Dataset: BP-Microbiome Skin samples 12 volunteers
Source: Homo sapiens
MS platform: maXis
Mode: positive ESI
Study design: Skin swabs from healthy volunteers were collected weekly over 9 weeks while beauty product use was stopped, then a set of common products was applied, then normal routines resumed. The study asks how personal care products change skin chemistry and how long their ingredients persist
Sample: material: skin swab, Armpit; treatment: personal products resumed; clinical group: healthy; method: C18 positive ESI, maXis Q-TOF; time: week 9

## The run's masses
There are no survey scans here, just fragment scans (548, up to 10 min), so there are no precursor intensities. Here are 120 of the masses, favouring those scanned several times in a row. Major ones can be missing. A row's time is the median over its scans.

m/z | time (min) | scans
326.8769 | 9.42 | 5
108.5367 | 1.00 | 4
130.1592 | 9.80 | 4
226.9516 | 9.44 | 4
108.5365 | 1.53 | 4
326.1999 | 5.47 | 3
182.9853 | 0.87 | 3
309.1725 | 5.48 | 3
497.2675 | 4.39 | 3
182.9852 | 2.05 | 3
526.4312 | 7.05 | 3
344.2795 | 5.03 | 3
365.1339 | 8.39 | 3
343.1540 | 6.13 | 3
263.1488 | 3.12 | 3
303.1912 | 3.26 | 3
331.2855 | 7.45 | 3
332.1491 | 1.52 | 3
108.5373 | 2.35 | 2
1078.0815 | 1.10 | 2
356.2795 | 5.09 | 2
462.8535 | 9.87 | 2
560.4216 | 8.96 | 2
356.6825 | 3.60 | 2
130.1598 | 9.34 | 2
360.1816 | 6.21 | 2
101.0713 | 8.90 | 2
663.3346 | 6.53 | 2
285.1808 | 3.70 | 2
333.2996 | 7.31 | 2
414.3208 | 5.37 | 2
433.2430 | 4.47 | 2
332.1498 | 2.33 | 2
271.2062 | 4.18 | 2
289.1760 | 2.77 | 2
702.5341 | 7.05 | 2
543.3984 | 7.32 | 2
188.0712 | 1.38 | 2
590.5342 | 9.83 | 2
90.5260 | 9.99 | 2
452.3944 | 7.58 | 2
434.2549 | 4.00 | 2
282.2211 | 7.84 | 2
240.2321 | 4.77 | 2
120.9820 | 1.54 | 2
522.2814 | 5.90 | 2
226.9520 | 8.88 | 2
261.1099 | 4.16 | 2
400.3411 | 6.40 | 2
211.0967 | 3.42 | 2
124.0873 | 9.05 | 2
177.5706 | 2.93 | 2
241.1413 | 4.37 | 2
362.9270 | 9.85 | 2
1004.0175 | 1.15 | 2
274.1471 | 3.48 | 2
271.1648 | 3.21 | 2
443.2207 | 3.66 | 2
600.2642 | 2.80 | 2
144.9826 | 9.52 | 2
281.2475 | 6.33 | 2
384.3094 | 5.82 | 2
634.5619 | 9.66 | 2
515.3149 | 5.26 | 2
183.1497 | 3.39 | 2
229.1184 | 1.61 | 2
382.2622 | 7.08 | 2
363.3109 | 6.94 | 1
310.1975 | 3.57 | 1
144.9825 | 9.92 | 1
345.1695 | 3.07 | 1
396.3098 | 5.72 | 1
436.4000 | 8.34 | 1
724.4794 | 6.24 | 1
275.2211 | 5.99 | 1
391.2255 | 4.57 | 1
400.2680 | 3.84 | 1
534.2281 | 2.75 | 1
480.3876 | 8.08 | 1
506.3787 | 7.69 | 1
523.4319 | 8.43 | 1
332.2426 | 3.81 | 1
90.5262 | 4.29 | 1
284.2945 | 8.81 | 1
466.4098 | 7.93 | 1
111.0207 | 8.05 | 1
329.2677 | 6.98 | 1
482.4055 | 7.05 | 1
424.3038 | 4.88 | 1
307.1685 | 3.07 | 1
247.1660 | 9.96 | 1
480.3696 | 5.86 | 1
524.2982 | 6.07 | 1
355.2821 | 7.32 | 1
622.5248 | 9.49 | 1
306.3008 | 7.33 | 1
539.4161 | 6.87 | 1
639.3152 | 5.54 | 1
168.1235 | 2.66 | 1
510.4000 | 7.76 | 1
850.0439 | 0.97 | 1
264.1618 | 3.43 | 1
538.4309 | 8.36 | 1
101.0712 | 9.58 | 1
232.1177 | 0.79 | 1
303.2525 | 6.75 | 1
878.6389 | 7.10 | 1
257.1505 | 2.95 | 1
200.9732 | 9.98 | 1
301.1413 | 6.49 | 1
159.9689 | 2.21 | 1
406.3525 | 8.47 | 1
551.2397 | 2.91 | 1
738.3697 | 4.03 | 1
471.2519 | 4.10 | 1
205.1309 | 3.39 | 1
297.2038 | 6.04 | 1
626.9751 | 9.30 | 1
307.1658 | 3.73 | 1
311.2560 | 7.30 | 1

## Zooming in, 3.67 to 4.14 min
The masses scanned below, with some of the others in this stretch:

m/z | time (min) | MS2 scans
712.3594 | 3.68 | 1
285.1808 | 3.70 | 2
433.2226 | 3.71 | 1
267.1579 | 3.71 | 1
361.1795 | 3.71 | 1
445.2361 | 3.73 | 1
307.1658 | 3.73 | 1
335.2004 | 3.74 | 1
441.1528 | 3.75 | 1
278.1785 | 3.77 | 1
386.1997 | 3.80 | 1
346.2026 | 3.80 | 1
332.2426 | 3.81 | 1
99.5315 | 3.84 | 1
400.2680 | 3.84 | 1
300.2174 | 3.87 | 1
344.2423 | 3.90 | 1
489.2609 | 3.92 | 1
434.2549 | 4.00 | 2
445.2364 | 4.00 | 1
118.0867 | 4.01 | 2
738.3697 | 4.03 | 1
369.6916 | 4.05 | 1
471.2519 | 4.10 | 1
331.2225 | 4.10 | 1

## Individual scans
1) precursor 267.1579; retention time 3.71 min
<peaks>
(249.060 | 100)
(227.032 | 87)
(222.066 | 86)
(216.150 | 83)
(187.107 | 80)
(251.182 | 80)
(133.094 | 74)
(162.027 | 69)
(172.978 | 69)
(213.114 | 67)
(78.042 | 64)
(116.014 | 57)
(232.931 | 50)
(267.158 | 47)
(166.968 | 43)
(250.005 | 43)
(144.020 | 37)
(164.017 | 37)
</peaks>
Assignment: Tentative composition C15H23O4+. A better scan would help confirm this. Much of the strong signal is not assigned to this ion.

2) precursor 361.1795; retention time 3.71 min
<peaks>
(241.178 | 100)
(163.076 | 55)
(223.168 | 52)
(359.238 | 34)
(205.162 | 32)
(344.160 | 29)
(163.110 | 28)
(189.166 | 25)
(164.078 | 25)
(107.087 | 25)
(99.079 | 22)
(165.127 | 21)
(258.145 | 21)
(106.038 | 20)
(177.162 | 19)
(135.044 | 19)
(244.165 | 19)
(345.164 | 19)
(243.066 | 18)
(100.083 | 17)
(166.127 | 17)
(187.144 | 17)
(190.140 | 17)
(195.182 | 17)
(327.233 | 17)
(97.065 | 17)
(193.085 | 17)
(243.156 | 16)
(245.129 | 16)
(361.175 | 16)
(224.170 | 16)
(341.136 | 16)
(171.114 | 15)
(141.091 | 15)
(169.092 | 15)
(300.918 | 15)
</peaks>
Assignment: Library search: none. No confident formula. Small ions: 107.087 C8H11+.

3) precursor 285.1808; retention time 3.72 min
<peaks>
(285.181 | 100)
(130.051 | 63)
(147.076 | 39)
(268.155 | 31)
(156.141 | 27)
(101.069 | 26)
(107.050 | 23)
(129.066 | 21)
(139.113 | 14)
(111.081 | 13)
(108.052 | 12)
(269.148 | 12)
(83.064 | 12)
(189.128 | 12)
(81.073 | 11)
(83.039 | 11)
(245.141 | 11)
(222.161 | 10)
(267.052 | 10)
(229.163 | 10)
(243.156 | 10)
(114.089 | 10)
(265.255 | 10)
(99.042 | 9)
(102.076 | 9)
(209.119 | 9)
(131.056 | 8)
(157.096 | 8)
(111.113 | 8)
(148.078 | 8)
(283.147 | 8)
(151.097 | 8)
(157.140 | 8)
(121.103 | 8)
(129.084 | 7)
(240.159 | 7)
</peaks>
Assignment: Ion C14H25N2O4+, likely [M+H]+ of C14H24N2O4; structure open. (p = 0.83).
Fragment ions:
- 285.181: C14H25N2O4+ (precursor)
- 269.148: C13H21N2O4+ (CH4 lost)
- 268.155: C14H22NO4+ (NH3 lost)
- 240.159: C13H22NO3+ (CH3NO lost)
- 189.128: C13H17O+
- 157.096: C7H13N2O2+
- 151.097: C6H15O4+
- 147.076: C5H11N2O3+
- 139.113: C9H15O+
- 130.051: C5H8NO3+
- 129.066: C5H9N2O2+
- 111.081: C7H11O+
- 107.050: C7H7O+
- 101.069: C4H9N2O+

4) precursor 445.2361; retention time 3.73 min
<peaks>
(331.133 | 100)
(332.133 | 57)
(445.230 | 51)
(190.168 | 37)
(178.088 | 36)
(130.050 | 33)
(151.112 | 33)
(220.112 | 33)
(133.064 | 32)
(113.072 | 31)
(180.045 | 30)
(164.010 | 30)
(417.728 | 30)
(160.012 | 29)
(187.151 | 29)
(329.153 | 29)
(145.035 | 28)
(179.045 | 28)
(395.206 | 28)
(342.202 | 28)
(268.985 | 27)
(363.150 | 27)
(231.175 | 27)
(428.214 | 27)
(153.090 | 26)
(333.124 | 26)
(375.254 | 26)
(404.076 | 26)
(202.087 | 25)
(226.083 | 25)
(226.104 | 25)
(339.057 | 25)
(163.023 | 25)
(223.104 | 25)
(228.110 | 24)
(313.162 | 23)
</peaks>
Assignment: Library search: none. Formula candidates: C21H37N2O6S+ 0.12. Small ions: 130.050 C5H8NO3+, 113.072 C5H9N2O+.

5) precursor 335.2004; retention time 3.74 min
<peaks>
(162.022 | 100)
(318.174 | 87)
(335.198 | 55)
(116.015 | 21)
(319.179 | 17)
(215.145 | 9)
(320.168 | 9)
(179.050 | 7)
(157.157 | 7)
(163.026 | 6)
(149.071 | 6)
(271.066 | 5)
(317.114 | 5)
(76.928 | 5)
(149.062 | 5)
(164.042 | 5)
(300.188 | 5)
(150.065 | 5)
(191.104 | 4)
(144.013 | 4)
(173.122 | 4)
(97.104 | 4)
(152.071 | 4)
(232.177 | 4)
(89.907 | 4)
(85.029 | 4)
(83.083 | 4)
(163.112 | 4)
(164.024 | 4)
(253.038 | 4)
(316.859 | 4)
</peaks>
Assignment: Tentative composition C15H31N2O4S+. (p = 0.53).
Fragment ions:
- 335.198: C15H31N2O4S+ (precursor)
- 318.174: C15H28NO4S+ (NH3 lost)
- 215.145: C12H23OS+
- 191.104: C7H15N2O4+
- 163.112: C11H15O+
- 162.022: C5H8NO3S+
- 152.071: C8H10NO2+
- 149.071: C8H9N2O+
- 149.062: C6H13O2S+
- 116.015: C4H6NOS+
- 85.029: C4H5O2+

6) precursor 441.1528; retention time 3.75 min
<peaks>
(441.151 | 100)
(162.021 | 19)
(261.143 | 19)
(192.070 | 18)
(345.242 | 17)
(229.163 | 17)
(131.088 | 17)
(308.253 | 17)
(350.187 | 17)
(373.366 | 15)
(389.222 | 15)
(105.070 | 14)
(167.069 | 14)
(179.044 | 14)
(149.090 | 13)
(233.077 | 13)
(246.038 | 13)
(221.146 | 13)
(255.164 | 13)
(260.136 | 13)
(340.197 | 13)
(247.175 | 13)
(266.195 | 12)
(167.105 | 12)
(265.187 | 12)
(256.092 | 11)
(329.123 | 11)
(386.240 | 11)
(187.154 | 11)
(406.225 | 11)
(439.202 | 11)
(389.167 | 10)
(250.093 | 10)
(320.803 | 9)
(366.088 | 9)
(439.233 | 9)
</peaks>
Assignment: Tentative composition C22H26NaO8+. This ion alone may not settle the call. Much of the strong signal is not assigned to this ion.

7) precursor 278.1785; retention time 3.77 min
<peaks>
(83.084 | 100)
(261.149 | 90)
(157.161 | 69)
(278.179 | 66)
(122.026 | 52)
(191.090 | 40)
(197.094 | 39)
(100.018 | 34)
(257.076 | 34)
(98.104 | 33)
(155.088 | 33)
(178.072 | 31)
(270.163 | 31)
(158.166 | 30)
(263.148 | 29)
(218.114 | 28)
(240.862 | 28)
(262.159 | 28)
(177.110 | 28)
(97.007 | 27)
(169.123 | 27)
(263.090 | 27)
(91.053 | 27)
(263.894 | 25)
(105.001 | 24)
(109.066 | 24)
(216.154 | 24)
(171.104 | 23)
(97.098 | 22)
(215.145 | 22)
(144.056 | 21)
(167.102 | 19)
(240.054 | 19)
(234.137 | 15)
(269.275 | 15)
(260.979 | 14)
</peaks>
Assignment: Ion formula C13H28NO3S+; adduct and structure open. A better scan would help confirm this.

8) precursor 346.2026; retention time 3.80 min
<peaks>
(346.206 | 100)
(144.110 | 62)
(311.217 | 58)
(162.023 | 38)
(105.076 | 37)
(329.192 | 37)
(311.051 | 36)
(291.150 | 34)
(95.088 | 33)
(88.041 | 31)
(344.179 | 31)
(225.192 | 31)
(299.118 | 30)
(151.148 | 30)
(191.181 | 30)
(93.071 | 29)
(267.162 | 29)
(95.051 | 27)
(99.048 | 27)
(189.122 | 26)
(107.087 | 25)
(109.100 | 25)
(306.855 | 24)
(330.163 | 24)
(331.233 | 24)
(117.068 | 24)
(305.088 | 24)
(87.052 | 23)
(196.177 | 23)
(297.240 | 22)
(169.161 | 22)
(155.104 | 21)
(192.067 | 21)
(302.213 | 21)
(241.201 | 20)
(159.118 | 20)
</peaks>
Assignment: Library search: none. No confident formula. Mass differences fit CO2 to 302.213. Small ions: 151.148 C11H19+, 107.087 C8H11+, 93.071 C7H9+.

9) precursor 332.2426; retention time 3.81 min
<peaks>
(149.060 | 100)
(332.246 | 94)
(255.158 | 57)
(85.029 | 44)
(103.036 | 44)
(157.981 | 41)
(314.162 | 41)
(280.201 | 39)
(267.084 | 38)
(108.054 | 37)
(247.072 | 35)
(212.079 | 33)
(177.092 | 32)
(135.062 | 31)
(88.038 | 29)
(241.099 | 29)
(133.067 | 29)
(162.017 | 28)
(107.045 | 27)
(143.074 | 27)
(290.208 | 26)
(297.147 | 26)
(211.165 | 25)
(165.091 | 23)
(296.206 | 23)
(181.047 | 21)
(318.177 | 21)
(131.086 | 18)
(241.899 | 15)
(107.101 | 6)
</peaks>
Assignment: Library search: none. Formula candidates: C17H34NO5+ 0.34. Small ions: 131.086 C10H11+, 85.029 C4H5O2+.

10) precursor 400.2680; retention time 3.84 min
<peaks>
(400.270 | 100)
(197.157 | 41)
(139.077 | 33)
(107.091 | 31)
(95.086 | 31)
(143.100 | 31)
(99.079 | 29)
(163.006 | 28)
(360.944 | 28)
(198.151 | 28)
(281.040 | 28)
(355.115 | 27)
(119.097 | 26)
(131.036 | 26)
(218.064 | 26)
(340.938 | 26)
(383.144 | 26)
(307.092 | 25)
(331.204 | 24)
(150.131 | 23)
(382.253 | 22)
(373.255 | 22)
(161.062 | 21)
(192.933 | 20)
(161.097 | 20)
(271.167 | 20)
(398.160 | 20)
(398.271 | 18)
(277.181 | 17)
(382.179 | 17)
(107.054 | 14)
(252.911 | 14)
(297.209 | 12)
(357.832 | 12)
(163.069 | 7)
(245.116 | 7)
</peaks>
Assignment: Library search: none. No confident formula. Mass differences fit HCN to 373.255. Small ions: 95.086 C7H11+.

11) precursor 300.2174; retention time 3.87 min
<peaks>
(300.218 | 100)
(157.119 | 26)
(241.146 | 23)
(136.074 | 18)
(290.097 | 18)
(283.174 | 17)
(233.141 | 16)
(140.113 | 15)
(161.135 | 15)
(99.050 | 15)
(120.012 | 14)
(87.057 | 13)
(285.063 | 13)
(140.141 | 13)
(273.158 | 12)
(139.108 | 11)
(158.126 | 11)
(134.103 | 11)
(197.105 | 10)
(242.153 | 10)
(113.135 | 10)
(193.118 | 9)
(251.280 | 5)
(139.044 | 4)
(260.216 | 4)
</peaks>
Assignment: Tentative composition C16H30NO4+. A better scan would help confirm this.

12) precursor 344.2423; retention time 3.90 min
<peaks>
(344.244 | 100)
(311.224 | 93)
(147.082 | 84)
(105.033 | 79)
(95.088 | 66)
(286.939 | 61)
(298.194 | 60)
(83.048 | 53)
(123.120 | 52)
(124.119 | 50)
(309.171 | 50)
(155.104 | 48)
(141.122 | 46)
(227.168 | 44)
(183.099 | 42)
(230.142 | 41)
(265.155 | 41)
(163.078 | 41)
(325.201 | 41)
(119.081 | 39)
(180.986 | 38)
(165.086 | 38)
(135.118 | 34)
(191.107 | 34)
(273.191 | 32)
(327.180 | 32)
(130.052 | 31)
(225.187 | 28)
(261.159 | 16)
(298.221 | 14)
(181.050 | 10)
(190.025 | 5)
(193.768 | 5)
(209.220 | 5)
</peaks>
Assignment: Tentative composition C18H34NO5+. A better scan would help confirm this. Much of the strong signal is not assigned to this ion.

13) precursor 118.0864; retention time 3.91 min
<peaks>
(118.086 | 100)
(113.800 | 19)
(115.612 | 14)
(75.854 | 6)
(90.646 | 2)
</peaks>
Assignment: Tentative composition C5H12NO2+. A better scan would help confirm this.

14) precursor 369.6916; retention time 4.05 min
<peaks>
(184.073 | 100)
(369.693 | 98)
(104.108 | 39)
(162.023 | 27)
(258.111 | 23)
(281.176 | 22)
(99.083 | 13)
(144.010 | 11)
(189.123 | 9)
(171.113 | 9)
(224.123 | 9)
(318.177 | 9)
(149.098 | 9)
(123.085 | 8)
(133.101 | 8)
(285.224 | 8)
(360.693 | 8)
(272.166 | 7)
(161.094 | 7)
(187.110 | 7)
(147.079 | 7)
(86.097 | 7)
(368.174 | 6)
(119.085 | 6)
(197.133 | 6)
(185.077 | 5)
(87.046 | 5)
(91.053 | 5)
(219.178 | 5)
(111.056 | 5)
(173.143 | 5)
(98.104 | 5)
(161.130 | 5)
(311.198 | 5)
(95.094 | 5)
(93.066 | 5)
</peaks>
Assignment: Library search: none. No confident formula. Small ions: 133.101 C10H13+, 104.108 C5H14NO+, 86.097 C5H12N+. Possible markers: 104.108 (choline).

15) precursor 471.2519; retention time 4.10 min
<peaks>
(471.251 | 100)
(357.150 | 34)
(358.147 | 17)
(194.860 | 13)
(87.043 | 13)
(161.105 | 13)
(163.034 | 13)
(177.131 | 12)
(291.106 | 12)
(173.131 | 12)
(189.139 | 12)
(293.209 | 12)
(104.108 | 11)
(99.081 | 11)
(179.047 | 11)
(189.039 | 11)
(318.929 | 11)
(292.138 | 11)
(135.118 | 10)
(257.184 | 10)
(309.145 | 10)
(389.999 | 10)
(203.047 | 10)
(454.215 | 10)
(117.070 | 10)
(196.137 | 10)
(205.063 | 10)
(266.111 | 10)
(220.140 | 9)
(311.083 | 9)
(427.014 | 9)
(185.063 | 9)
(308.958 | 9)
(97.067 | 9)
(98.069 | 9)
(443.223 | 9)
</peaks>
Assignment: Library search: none. No confident formula. Mass differences fit C2H4 to 443.223. Small ions: 135.118 C10H15+, 117.070 C9H9+, 99.081 C6H11O+, 87.043 C4H7O2+.

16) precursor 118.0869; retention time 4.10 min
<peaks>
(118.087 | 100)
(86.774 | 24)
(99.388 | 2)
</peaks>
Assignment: Tentative composition C5H12NO2+. A better scan would help confirm this.

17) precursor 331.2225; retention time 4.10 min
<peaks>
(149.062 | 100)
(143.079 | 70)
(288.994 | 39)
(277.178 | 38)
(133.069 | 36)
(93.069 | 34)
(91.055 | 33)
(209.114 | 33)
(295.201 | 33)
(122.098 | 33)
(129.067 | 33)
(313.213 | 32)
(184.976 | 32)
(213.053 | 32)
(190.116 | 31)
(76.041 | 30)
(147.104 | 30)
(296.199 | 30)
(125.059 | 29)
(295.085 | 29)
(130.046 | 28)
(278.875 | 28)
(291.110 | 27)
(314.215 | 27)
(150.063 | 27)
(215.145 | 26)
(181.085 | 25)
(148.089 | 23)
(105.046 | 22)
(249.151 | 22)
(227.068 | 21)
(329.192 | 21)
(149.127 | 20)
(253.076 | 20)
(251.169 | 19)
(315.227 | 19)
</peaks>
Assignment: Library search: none. No confident formula. Mass differences fit H2O to 313.213, 2 H2O to 295.201. Small ions: 91.055 C7H7+. Possible markers: 91.055 (benzyl or tropylium).

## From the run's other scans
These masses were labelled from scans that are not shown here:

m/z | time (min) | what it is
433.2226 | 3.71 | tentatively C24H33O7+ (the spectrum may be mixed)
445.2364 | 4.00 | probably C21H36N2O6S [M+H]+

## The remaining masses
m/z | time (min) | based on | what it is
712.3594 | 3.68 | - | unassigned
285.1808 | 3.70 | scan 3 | probably C14H24N2O4 [M+H]+
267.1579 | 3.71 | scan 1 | tentatively C15H23O4+ (the spectrum may be mixed)
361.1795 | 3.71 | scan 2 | unassigned
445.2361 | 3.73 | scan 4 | unassigned
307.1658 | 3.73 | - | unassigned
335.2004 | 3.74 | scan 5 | tentatively C15H31N2O4S+
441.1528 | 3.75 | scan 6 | tentatively C22H26NaO8+ (the spectrum may be mixed)
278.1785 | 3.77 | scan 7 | probably C13H28NO3S+
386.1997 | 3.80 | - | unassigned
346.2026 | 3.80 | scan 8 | unassigned
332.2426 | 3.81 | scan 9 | unassigned
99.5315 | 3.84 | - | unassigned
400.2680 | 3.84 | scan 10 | unassigned
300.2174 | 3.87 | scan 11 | tentatively C16H30NO4+
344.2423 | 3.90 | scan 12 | tentatively C18H34NO5+ (the spectrum may be mixed)
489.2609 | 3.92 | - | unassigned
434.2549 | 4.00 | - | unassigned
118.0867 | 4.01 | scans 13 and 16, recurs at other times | tentatively C5H12NO2+ (perhaps background, or a peak's tail)
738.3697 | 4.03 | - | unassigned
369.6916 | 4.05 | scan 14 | unassigned
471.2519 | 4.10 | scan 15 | unassigned
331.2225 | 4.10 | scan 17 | unassigned